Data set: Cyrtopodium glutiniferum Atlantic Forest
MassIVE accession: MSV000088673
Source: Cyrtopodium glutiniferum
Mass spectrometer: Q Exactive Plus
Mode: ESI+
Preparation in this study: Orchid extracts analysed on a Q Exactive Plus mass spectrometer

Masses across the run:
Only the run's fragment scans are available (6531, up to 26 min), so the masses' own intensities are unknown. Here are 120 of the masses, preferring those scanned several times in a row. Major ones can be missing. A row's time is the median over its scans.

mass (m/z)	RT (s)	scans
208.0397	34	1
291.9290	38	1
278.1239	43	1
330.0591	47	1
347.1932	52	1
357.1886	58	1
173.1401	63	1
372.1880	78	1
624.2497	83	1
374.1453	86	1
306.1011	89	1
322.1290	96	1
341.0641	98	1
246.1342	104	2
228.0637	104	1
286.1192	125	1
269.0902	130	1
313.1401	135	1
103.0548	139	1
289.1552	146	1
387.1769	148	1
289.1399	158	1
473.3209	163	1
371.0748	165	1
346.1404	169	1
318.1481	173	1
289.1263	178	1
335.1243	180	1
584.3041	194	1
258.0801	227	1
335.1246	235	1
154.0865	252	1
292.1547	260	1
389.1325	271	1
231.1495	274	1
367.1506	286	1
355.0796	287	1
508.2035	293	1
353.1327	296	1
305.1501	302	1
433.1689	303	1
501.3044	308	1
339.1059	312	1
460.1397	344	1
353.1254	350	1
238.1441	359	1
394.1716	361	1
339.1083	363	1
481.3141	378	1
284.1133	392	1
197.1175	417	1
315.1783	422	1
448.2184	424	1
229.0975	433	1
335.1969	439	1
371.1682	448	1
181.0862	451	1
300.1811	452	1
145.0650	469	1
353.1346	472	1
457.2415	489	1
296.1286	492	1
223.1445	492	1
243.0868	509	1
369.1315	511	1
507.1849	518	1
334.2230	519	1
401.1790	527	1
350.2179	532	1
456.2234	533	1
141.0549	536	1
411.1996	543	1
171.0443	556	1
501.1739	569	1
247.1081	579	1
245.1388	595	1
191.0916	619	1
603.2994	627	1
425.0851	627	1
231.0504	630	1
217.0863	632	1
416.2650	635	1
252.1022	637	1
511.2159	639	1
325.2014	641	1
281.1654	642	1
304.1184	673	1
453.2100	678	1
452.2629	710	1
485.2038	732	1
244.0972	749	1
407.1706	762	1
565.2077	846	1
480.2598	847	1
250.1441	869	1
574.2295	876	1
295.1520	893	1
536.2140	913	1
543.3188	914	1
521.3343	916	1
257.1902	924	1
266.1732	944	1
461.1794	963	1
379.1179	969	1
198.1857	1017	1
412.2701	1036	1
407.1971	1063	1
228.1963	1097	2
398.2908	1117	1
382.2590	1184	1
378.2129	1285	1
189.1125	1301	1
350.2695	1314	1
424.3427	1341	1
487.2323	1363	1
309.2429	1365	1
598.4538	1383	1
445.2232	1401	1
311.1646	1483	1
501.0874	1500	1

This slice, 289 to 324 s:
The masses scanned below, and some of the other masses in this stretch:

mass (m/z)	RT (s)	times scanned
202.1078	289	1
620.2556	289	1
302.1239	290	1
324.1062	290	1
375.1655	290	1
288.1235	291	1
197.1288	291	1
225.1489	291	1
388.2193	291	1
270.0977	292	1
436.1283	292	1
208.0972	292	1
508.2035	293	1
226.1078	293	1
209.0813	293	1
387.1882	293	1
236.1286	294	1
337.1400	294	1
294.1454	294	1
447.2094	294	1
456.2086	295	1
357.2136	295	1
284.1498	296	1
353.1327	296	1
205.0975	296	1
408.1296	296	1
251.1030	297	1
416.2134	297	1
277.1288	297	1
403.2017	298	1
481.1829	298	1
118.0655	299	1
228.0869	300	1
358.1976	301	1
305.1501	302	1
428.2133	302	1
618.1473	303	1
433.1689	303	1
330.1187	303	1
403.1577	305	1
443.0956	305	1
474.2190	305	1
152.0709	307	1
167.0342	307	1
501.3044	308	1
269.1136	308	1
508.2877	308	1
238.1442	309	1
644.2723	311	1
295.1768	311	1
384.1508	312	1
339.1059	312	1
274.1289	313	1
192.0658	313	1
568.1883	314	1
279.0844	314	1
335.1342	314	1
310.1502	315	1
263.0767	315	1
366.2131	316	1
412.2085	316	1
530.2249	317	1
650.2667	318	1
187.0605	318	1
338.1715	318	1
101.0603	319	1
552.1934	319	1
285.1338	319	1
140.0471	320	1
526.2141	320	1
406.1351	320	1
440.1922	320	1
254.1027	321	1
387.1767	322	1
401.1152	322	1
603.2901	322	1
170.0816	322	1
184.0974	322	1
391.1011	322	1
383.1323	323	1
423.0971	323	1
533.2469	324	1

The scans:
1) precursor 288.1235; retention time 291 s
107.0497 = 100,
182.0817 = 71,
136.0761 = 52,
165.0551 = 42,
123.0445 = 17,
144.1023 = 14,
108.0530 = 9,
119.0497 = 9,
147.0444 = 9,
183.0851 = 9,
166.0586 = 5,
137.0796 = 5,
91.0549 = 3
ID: Likely formula C16H17NO4 ([M+H]+, ion C16H18NO4+). Confidence 1.00. Class: Carboxylic acids and derivatives.
Peak formulas, by exact mass:
107.0497 = C7H7O+ (C9H11NO3 lost)
119.0497 = C8H7O+ (C8H11NO3 lost)
123.0445 = C7H7O2+ (C9H11NO2 lost)
136.0761 = C8H10NO+ (C8H8O3 lost)
147.0444 = C9H7O2+ (C7H11NO2 lost)
165.0551 = C9H9O3+ (C7H9NO lost)
182.0817 = C9H12NO3+ (C7H6O lost)

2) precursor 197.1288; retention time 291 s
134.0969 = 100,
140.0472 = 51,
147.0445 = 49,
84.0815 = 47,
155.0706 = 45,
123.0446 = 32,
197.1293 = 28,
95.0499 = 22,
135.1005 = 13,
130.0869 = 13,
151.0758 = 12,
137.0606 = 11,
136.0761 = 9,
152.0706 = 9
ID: Likely formula C10H16N2O2 ([M+H]+, ion C10H17N2O2+). Confidence 0.96. Class: Carboxylic acids and derivatives.
Structure candidates for C10H16N2O2 [M+H]+, most likely first:
alpha-Amino-1H-pyrrole-1-hexanoic acid, NC(CCCCn1cccc1)C(=O)O 0.41
Amyclenomycin, NC1C=CC(CCC(N)C(=O)O)C=C1 0.05
none of these 0.54
Peak formulas, by exact mass:
84.0815 = C5H10N+ (C5H7NO2 lost)
95.0499 = C6H7O+ (C4H10N2O lost)
123.0446 = C7H7O2+ (C3H10N2 lost)
130.0869 = C6H12NO2+ (C4H5N lost)
134.0969 = C9H12N+ (CH5NO2 lost)
136.0761 = C8H10NO+ (C2H7NO lost)
137.0606 = C8H9O2+ (C2H8N2 lost)
151.0758 = C9H11O2+ (CH6N2 lost)
152.0706 = C8H10NO2+ (C2H7N lost)
197.1293 = C10H17N2O2+ precursor

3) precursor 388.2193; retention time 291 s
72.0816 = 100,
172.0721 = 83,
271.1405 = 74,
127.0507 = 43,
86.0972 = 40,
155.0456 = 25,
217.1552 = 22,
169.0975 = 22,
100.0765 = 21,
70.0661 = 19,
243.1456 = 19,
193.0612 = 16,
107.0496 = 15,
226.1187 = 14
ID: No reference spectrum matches. No confident formula. Small ions: 172.0721 C6H10N3O3+, 155.0456 C6H7N2O3+, 127.0507 C5H7N2O2+, 107.0496 C7H7O+, 100.0765 C5H10NO+, 86.0972 C5H12N+, 72.0816 C4H10N+.

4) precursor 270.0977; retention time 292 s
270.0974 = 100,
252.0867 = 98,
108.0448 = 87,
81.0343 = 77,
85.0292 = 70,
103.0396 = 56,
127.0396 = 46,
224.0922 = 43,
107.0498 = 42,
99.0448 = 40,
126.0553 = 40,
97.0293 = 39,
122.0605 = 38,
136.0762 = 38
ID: Ion formula C12H16NO6+; adduct and structure open. Confidence 0.99.
Peak formulas, by exact mass:
81.0343 = C5H5O+ (C7H11NO5 lost)
85.0292 = C4H5O2+ (C8H11NO4 lost)
97.0293 = C5H5O2+ (C7H11NO4 lost)
99.0448 = C5H7O2+ (C7H9NO4 lost)
103.0396 = C4H7O3+ (C8H9NO3 lost)
107.0498 = C7H7O+ (C5H9NO5 lost)
108.0448 = C6H6NO+ (C6H10O5 lost)
122.0605 = C7H8NO+ (C5H8O5 lost)
126.0553 = C6H8NO2+ (C6H8O4 lost)
127.0396 = C6H7O3+ (C6H9NO3 lost)
136.0762 = C8H10NO+ (C4H6O5 lost)
224.0922 = C11H14NO4+ (CH2O2 lost)
270.0974 = C12H16NO6+ precursor

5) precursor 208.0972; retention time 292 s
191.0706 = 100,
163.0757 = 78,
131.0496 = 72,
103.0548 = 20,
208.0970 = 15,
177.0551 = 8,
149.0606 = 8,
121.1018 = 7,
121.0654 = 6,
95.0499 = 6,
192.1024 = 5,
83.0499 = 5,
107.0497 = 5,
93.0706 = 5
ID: Ion formula C11H14NO3+; adduct and structure open. Confidence 0.95.
Peak formulas, by exact mass:
83.0499 = C5H7O+ (C6H7NO2 lost)
93.0706 = C7H9+ (C4H5NO3 lost)
95.0499 = C6H7O+ (C5H7NO2 lost)
103.0548 = C8H7+ (C3H7NO3 lost)
107.0497 = C7H7O+ (C4H7NO2 lost)
121.0654 = C8H9O+ (C3H5NO2 lost)
121.1018 = C9H13+ (C2HNO3 lost)
131.0496 = C9H7O+ (C2H7NO2 lost)
149.0606 = C9H9O2+ (C2H5NO lost)
163.0757 = C10H11O2+ (CH3NO lost)
177.0551 = C10H9O3+ (CH5N lost)
191.0706 = C11H11O3+ (NH3 lost)
208.0970 = C11H14NO3+ precursor

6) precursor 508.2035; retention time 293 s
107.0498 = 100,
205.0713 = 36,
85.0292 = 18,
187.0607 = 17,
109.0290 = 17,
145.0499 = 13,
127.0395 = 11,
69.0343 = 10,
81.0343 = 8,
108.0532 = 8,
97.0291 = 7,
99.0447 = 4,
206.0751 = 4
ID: Likely formula C21H30O13 ([M+NH4]+, ion C21H34NO13+). Confidence 1.00.
Peak formulas, by exact mass:
69.0343 = C4H5O+
81.0343 = C5H5O+
85.0292 = C4H5O2+
97.0291 = C5H5O2+
107.0498 = C7H7O+
109.0290 = C6H5O2+
127.0395 = C6H7O3+
145.0499 = C6H9O4+
187.0607 = C8H11O5+
205.0713 = C8H13O6+

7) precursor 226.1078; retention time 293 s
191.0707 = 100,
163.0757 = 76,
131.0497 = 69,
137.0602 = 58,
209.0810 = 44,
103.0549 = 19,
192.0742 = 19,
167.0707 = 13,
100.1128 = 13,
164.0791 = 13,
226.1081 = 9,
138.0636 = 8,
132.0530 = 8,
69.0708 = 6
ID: Ion formula C11H16NO4+; adduct and structure open. Confidence 1.00.
Peak formulas, by exact mass:
69.0708 = C5H9+ (C6H7NO4 lost)
103.0549 = C8H7+ (C3H9NO4 lost)
131.0497 = C9H7O+
137.0602 = C8H9O2+ (C3H7NO2 lost)
163.0757 = C10H11O2+ (CH5NO2 lost)
167.0707 = C9H11O3+ (C2H5NO lost)
191.0707 = C11H11O3+ (H2O + NH3 lost)
209.0810 = C11H13O4+ (NH3 lost)
226.1081 = C11H16NO4+ precursor

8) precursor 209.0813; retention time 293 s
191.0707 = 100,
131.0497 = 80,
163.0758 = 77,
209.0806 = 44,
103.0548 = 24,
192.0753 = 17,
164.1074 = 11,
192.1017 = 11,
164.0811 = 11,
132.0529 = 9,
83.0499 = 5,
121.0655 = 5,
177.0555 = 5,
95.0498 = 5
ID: Ion formula C11H13O4+; adduct and structure open. Confidence 1.00.
Peak formulas, by exact mass:
83.0499 = C5H7O+ (C6H6O3 lost)
95.0498 = C6H7O+ (C5H6O3 lost)
103.0548 = C8H7+ (C3H6O4 lost)
121.0655 = C8H9O+ (C3H4O3 lost)
131.0497 = C9H7O+ (C2H6O3 lost)
163.0758 = C10H11O2+ (CH2O2 lost)
177.0555 = C10H9O3+ (CH4O lost)
191.0707 = C11H11O3+ (H2O lost)
209.0806 = C11H13O4+ precursor

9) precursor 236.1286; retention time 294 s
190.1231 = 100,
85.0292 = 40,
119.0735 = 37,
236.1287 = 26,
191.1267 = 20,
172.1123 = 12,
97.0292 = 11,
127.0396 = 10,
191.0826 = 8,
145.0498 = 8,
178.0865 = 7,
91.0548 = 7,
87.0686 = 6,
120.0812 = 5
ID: Likely formula C13H17NO3 ([M+H]+, ion C13H18NO3+). Confidence 0.97. Class: Carboxylic acids and derivatives.
Peak formulas, by exact mass:
85.0292 = C4H5O2+ (C9H13NO lost)
91.0548 = C7H7+ (C6H11NO3 lost)
97.0292 = C5H5O2+ (C8H13NO lost)
119.0735 = C8H9N+•
120.0812 = C8H10N+ (C5H8O3 lost)
127.0396 = C6H7O3+ (C7H11N lost)
172.1123 = C12H14N+ (CH2O2 + H2O lost)
178.0865 = C10H12NO2+ (C3H6O lost)
190.1231 = C12H16NO+ (CH2O2 lost)
236.1287 = C13H18NO3+ precursor

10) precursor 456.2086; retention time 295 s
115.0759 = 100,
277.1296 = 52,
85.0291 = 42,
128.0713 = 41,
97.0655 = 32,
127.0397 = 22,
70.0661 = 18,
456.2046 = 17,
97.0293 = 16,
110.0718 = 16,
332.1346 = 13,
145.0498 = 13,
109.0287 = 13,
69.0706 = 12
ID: Ion formula C18H34NO12+; adduct and structure open. Confidence 0.99.
Peak formulas, by exact mass:
69.0706 = C5H9+
85.0291 = C4H5O2+
97.0293 = C5H5O2+
97.0655 = C6H9O+
109.0287 = C6H5O2+
115.0759 = C6H11O2+
127.0397 = C6H7O3+
145.0498 = C6H9O4+
277.1296 = C12H21O7+ (C6H13NO5 lost)
456.2046 = C18H34NO12+ precursor

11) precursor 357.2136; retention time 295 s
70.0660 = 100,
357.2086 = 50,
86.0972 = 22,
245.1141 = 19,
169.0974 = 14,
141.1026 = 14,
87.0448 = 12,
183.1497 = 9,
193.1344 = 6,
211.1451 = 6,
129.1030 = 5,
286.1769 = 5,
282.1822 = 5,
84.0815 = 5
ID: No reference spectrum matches. No confident formula. Small ions: 141.1026 C7H13N2O+, 129.1030 C6H13N2O+, 87.0448 C4H7O2+, 86.0972 C5H12N+.

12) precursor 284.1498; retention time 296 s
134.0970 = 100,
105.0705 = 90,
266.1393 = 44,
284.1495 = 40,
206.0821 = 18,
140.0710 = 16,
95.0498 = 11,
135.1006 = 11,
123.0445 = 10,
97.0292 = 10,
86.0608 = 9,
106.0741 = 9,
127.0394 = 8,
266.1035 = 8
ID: Likely formula C14H21NO5 ([M+H]+, ion C14H22NO5+). Confidence 0.99.
Peak formulas, by exact mass:
86.0608 = C4H8NO+ (C10H14O4 lost)
95.0498 = C6H7O+ (C8H15NO4 lost)
97.0292 = C5H5O2+ (C9H17NO3 lost)
105.0705 = C8H9+ (C6H13NO5 lost)
123.0445 = C7H7O2+ (C7H15NO3 lost)
127.0394 = C6H7O3+ (C8H15NO2 lost)
134.0970 = C9H12N+ (C5H10O5 lost)
140.0710 = C7H10NO2+ (C7H12O3 lost)
206.0821 = C11H12NO3+
266.1393 = C14H20NO4+ (H2O lost)
284.1495 = C14H22NO5+ precursor

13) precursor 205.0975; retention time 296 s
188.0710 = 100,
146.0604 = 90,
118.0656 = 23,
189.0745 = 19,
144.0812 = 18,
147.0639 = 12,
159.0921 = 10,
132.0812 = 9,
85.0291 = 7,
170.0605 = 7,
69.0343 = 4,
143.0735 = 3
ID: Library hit: Tryptophan; C11H12N2O2; [M+H]+; NC(Cc1c[nH]c2ccccc12)C(=O)O. Ambiguous: O=C(O)CNCc1c[nH]c2ccccc12 fits too. (Organoheterocyclic compounds > Indoles and derivatives).
Peak formulas, by exact mass:
118.0656 = C8H8N+ (C3H5NO2 lost)
132.0812 = C9H10N+ (C2H3NO2 lost)
144.0812 = C10H10N+ (CH3NO2 lost)
146.0604 = C9H8NO+ (C2H5NO lost)
159.0921 = C10H11N2+ (CH2O2 lost)
170.0605 = C11H8NO+ (H2O + NH3 lost)
188.0710 = C11H10NO2+ (NH3 lost)

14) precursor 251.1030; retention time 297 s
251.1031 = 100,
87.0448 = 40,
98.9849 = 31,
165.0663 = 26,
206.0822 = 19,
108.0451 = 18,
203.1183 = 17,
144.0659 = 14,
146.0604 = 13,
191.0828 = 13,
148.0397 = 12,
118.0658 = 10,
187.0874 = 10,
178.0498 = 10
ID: Ion formula C12H15N2O4+; adduct and structure open. Confidence 0.99.
Peak formulas, by exact mass:
87.0448 = C4H7O2+ (C8H8N2O2 lost)
108.0451 = C6H6NO+ (C6H9NO3 lost)
118.0658 = C8H8N+ (C4H7NO4 lost)
144.0659 = C6H10NO3+ (C6H5NO lost)
146.0604 = C9H8NO+ (C3H7NO3 lost)
148.0397 = C8H6NO2+ (C4H9NO2 lost)
165.0663 = C8H9N2O2+ (C4H6O2 lost)
178.0498 = C9H8NO3+ (C3H7NO lost)
187.0874 = C11H11N2O+ (CH2O2 + H2O lost)
191.0828 = C10H11N2O2+ (C2H4O2 lost)
206.0822 = C11H12NO3+ (CH3NO lost)
251.1031 = C12H15N2O4+ precursor

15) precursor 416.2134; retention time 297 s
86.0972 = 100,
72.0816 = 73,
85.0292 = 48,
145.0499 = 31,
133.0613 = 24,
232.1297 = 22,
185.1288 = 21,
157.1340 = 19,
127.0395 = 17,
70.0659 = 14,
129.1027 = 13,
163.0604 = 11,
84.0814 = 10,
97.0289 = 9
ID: Ion formula C16H34NO11+; adduct and structure open. Confidence 0.99.
Peak formulas, by exact mass:
85.0292 = C4H5O2+
97.0289 = C5H5O2+
127.0395 = C6H7O3+
145.0499 = C6H9O4+
163.0604 = C6H11O5+

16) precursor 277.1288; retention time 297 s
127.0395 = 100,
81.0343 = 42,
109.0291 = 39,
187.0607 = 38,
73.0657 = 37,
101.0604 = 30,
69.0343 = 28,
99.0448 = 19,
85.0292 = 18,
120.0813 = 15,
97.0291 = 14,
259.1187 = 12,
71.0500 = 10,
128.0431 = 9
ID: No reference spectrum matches. No confident formula. Losses from the precursor: H2O to 259.1187. Small ions: 127.0395 C6H7O3+, 120.0813 C8H10N+, 101.0604 C5H9O2+, 99.0448 C5H7O2+, 97.0291 C5H5O2+, 85.0292 C4H5O2+, 81.0343 C5H5O+, 69.0343 C4H5O+.

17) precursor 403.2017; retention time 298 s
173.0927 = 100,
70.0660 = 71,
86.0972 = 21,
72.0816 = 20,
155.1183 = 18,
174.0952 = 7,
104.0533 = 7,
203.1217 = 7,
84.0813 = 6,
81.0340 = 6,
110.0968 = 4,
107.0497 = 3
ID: Likely formula C17H30N4O5S ([M+H]+, ion C17H31N4O5S+). Confidence 0.83.
Structure candidates for C17H30N4O5S [M+H]+, most likely first:
CSCCC(N)C(=O)NC(C(=O)N1CCCC1C(=O)NCC(=O)O)C(C)C (in silico) 0.05
CSCCC(NC(=O)C(N)C(C)C)C(=O)N1CCCC1C(=O)NCC(=O)O (in silico) 0.05
CCCC(NC(=O)C(N)CCSC)C(=O)N1CCCC1C(=O)NCC(=O)O (in silico) 0.03
none of these 0.87
Peak formulas, by exact mass:
70.0660 = C4H8N+
72.0816 = C4H10N+
81.0340 = C5H5O+
84.0813 = C5H10N+
86.0972 = C5H12N+
104.0533 = C4H10NS+
155.1183 = C8H15N2O+
173.0927 = C7H13N2O3+
203.1217 = C9H19N2OS+

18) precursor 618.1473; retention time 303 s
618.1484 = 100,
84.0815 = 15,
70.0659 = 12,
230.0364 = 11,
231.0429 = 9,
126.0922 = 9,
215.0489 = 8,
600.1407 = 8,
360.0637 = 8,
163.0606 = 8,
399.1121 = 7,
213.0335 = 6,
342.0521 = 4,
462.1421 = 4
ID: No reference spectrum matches. No confident formula. Small ions: 163.0606 C6H11O5+, 126.0922 C7H12NO+, 84.0815 C5H10N+, 70.0659 C4H8N+.

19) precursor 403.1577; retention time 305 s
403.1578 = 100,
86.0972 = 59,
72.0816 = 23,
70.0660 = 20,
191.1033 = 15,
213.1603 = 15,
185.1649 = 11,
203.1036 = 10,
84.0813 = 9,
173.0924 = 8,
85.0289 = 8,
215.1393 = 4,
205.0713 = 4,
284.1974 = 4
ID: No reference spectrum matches. No confident formula. Small ions: 86.0972 C5H12N+, 85.0289 C4H5O2+, 84.0813 C5H10N+, 72.0816 C4H10N+.

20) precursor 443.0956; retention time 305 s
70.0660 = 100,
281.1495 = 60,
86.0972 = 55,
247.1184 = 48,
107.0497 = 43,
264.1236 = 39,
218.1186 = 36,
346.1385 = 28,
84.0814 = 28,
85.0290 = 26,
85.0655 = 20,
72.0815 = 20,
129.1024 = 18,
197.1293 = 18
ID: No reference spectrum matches. No confident formula. Small ions: 129.1024 C6H13N2O+, 107.0497 C7H7O+, 86.0972 C5H12N+, 85.0655 C5H9O+, 85.0290 C4H5O2+, 84.0814 C5H10N+, 72.0815 C4H10N+, 70.0660 C4H8N+.

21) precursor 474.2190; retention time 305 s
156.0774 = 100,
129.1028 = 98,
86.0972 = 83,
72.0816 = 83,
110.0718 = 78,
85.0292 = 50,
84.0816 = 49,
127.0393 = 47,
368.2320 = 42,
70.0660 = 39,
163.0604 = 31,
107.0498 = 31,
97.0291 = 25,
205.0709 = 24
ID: Ion formula C18H36NO13+; adduct and structure open. A better scan would help confirm this. Confidence 0.97.
Peak formulas, by exact mass:
85.0292 = C4H5O2+
97.0291 = C5H5O2+
107.0498 = C7H7O+
127.0393 = C6H7O3+
163.0604 = C6H11O5+
205.0709 = C8H13O6+

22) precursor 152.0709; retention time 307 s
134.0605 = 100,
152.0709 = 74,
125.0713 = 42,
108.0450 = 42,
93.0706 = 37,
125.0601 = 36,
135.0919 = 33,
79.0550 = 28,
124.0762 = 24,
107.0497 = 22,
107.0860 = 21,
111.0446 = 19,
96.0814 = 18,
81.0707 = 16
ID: Ion formula C8H10NO2+; adduct and structure open. Confidence 0.99.
Peak formulas, by exact mass:
79.0550 = C6H7+ (C2H3NO2 lost)
81.0707 = C6H9+ (C2HNO2 lost)
93.0706 = C7H9+ (CHNO2 lost)
96.0814 = C6H10N+ (C2O2 lost)
107.0497 = C7H7O+ (CH3NO lost)
108.0450 = C6H6NO+ (C2H4O lost)
111.0446 = C6H7O2+ (C2H3N lost)
124.0762 = C7H10NO+ (CO lost)
125.0601 = C7H9O2+ (HCN lost)
134.0605 = C8H8NO+ (H2O lost)
152.0709 = C8H10NO2+ precursor

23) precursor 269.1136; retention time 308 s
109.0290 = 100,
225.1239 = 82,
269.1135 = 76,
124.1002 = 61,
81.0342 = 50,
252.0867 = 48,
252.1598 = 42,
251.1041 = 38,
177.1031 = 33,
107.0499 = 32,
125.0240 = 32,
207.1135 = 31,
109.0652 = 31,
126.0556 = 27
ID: Likely formula C12H16N2O5 ([M+H]+, ion C12H17N2O5+). Confidence 0.72.
Peak formulas, by exact mass:
81.0342 = C5H5O+ (C7H12N2O4 lost)
107.0499 = C7H7O+ (C5H10N2O4 lost)
109.0290 = C6H5O2+ (C6H12N2O3 lost)
109.0652 = C7H9O+ (C5H8N2O4 lost)
125.0240 = C6H5O3+ (C6H12N2O2 lost)
126.0556 = C6H8NO2+ (C6H9NO3 lost)
177.1031 = C10H13N2O+ (C2H4O4 lost)
207.1135 = C11H15N2O2+ (CH2O3 lost)
225.1239 = C11H17N2O3+ (CO2 lost)
251.1041 = C12H15N2O4+ (H2O lost)
269.1135 = C12H17N2O5+ precursor

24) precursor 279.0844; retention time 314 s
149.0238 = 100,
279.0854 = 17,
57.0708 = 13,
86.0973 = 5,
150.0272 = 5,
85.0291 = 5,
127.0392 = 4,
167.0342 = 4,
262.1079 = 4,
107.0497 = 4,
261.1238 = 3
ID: Likely formula C12H16O6 ([M+Na]+, ion C12H16NaO6+). Another ion of the same compound would help confirm this. Confidence 0.78.
Peak formulas, by exact mass:
57.0708 = C4H9+
85.0291 = C4H5O2+ (C8H11NaO4 lost)
127.0392 = C6H7O3+ (C6H9NaO3 lost)
149.0238 = C8H5O3+
167.0342 = C8H7O4+ (C4H9NaO2 lost)
279.0854 = C12H16NaO6+ precursor

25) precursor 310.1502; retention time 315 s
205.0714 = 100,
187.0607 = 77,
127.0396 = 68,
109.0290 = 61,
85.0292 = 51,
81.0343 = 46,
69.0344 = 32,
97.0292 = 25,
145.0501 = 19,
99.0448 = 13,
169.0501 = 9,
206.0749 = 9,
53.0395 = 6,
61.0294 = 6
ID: Likely formula C12H20O8 ([M+NH4]+, ion C12H24NO8+). Confidence 0.99.
Peak formulas, by exact mass:
53.0395 = C4H5+
61.0294 = C2H5O2+
69.0344 = C4H5O+
81.0343 = C5H5O+
85.0292 = C4H5O2+
97.0292 = C5H5O2+
99.0448 = C5H7O2+
109.0290 = C6H5O2+
127.0396 = C6H7O3+
145.0501 = C6H9O4+ (C6H15NO4 lost)
169.0501 = C8H9O4+
205.0714 = C8H13O6+ (C4H11NO2 lost)

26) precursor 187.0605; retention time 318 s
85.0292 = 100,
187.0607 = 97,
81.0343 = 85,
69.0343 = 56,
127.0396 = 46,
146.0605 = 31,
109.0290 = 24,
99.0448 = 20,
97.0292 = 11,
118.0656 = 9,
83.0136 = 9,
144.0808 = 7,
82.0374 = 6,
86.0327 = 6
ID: Ion formula C8H11O5+; adduct and structure open. Confidence 1.00.
Structure candidates, most likely first:
CC(=O)OC1C2OCC(O2)C(O)C1O as [M+H-H2O]+ 0.15
CC(=O)OC1C(O)C2COC(O2)C1O as [M+H-H2O]+ 0.12
CC(=O)OC1C2OCC(O2)C2OC21 as [M+H]+ 0.03
none of these 0.70
Peak formulas, by exact mass:
69.0343 = C4H5O+ (C4H6O4 lost)
81.0343 = C5H5O+ (C3H6O4 lost)
83.0136 = C4H3O2+ (C4H8O3 lost)
85.0292 = C4H5O2+ (C4H6O3 lost)
97.0292 = C5H5O2+ (C3H6O3 lost)
99.0448 = C5H7O2+ (C3H4O3 lost)
109.0290 = C6H5O2+ (C2H6O3 lost)
127.0396 = C6H7O3+ (C2H4O2 lost)
187.0607 = C8H11O5+ precursor

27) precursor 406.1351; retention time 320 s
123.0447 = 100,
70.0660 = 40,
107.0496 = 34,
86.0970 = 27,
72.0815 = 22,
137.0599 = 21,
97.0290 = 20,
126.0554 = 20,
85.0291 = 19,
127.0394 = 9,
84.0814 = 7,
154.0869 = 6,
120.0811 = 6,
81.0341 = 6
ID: Tentative composition C16H24NO11+. Confidence 0.64.
Peak formulas, by exact mass:
81.0341 = C5H5O+
85.0291 = C4H5O2+
97.0290 = C5H5O2+
107.0496 = C7H7O+
123.0447 = C7H7O2+
127.0394 = C6H7O3+
137.0599 = C8H9O2+
154.0869 = C8H12NO2+

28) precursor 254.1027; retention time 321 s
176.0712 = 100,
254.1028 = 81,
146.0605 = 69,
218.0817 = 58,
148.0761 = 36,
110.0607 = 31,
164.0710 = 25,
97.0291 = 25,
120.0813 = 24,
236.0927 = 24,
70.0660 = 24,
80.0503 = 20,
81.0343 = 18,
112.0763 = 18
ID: Ion formula C12H16NO5+; adduct and structure open. Confidence 1.00.
Peak formulas, by exact mass:
70.0660 = C4H8N+ (C8H8O5 lost)
80.0503 = C5H6N+ (C7H10O5 lost)
81.0343 = C5H5O+ (C7H11NO4 lost)
97.0291 = C5H5O2+ (C7H11NO3 lost)
110.0607 = C6H8NO+ (C6H8O4 lost)
112.0763 = C6H10NO+ (C6H6O4 lost)
120.0813 = C8H10N+ (C4H6O5 lost)
146.0605 = C9H8NO+ (C3H8O4 lost)
148.0761 = C9H10NO+ (C3H6O4 lost)
164.0710 = C9H10NO2+ (C3H6O3 lost)
176.0712 = C10H10NO2+ (C2H6O3 lost)
218.0817 = C12H12NO3+ (2 H2O lost)
236.0927 = C12H14NO4+ (H2O lost)
254.1028 = C12H16NO5+ precursor

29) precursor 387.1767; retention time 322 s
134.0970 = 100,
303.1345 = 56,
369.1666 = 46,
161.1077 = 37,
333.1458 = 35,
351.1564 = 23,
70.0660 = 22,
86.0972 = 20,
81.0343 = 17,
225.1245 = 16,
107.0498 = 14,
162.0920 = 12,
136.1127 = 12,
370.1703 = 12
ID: Tentative composition C17H27N2O8+. Confidence 0.61.
Peak formulas, by exact mass:
70.0660 = C4H8N+
81.0343 = C5H5O+
86.0972 = C5H12N+
107.0498 = C7H7O+
134.0970 = C9H12N+
136.1127 = C9H14N+
161.1077 = C10H13N2+
162.0920 = C10H12NO+
225.1245 = C11H17N2O3+ (C6H10O5 lost)
303.1345 = C16H19N2O4+
333.1458 = C17H21N2O5+ (3 H2O lost)
351.1564 = C17H23N2O6+ (2 H2O lost)
369.1666 = C17H25N2O7+ (H2O lost)

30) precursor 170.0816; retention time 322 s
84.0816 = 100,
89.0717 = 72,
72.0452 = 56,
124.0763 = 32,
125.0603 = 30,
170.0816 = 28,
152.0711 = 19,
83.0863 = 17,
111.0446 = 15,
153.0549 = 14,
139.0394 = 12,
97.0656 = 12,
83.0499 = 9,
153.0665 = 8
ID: Ion formula C8H12NO3+; adduct and structure open. Confidence 0.98.
Peak formulas, by exact mass:
72.0452 = C3H6NO+ (C5H6O2 lost)
83.0499 = C5H7O+ (C3H5NO2 lost)
83.0863 = C6H11+ (C2HNO3 lost)
84.0816 = C5H10N+ (C3H2O3 lost)
97.0656 = C6H9O+ (C2H3NO2 lost)
111.0446 = C6H7O2+ (C2H5NO lost)
124.0763 = C7H10NO+ (CH2O2 lost)
125.0603 = C7H9O2+ (CH3NO lost)
139.0394 = C7H7O3+ (CH5N lost)
152.0711 = C8H10NO2+ (H2O lost)
153.0549 = C8H9O3+ (NH3 lost)
170.0816 = C8H12NO3+ precursor

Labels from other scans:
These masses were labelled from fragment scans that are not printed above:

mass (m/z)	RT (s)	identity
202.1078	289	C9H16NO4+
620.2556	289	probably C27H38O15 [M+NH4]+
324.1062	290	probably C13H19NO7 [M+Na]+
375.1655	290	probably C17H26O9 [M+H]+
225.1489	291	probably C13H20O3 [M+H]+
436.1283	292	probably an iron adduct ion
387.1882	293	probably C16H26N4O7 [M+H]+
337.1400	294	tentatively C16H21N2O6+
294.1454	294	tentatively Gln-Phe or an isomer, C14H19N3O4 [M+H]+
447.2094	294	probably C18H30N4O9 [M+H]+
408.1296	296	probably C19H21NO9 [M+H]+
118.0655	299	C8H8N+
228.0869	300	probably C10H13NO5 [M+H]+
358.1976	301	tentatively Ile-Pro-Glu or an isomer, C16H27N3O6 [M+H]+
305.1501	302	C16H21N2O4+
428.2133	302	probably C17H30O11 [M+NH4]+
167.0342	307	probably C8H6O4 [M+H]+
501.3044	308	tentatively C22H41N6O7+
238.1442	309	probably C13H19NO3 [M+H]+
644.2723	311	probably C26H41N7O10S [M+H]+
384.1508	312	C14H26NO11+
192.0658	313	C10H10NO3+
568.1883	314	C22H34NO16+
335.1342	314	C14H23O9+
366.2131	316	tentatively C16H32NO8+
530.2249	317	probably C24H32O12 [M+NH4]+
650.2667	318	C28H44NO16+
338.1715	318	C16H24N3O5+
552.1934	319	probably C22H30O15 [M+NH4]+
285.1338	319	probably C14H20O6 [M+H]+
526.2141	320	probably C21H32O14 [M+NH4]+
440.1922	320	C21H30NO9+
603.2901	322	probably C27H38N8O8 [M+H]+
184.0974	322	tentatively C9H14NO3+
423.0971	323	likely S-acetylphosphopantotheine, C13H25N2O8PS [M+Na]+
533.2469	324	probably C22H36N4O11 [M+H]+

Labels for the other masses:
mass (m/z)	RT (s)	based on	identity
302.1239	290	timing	probably [M+H]+ of the molecule that gives 324.1062 (C13H19NO7)
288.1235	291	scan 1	probably C16H17NO4 [M+H]+
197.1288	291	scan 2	probably C10H16N2O2 [M+H]+
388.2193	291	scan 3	unlabelled
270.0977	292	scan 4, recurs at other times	C12H16NO6+ (perhaps background, or a peak's tail)
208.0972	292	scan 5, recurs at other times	C11H14NO3+ (perhaps background, or a peak's tail)
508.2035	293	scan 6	probably C21H30O13 [M+NH4]+
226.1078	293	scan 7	C11H16NO4+
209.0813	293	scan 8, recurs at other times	C11H13O4+ (perhaps background, or a peak's tail)
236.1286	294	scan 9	probably C13H17NO3 [M+H]+
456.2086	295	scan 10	C18H34NO12+
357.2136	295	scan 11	unlabelled
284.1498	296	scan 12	probably C14H21NO5 [M+H]+
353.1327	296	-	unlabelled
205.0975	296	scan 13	putatively Tryptophan or an isomer, C11H12N2O2 [M+H]+
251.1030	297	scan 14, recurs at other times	C12H15N2O4+ (perhaps background, or a peak's tail)
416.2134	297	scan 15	C16H34NO11+
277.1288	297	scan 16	unlabelled
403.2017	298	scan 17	probably C17H30N4O5S [M+H]+
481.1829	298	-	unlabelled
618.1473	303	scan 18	unlabelled
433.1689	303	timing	probably [M+Na]+ of the molecule that gives 428.2133 (C17H30O11)
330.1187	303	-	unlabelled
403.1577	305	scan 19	unlabelled
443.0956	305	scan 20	unlabelled
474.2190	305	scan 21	probably C18H36NO13+
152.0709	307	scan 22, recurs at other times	C8H10NO2+ (perhaps background, or a peak's tail)
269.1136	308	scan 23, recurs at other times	probably C12H16N2O5 [M+H]+ (perhaps background, or a peak's tail)
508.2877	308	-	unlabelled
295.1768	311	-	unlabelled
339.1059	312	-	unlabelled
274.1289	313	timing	probably [M+NH4]+ of the molecule that gives 279.0844 (C12H16O6)
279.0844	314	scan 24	probably C12H16O6 [M+Na]+
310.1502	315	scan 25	probably C12H20O8 [M+NH4]+
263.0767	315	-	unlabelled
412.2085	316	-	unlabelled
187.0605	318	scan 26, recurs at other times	C8H11O5+ (perhaps background, or a peak's tail)
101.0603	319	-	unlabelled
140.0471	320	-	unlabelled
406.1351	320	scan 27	tentatively C16H24NO11+
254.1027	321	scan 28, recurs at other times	C12H16NO5+ (perhaps background, or a peak's tail)
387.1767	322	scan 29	tentatively C17H27N2O8+
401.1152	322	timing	probably [M+H]+ of the molecule that gives 423.0971 (likely S-acetylphosphopantotheine)
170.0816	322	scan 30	C8H12NO3+
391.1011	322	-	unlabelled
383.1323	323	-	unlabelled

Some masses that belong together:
- At 290 s, 2 masses probably come from one molecule, C13H19NO7: 324.1062 [M+Na]+ and 302.1239 [M+H]+.
- At 302 s, 2 masses probably come from one molecule, C17H30O11: 428.2133 [M+NH4]+ and 433.1689 [M+Na]+.
- At 314 s, 2 masses probably come from one molecule, C12H16O6: 279.0844 [M+Na]+ and 274.1289 [M+NH4]+.
- At 323 s, 2 masses probably come from one molecule, likely S-acetylphosphopantotheine (C13H25N2O8PS): 423.0971 [M+Na]+ and 401.1152 [M+H]+.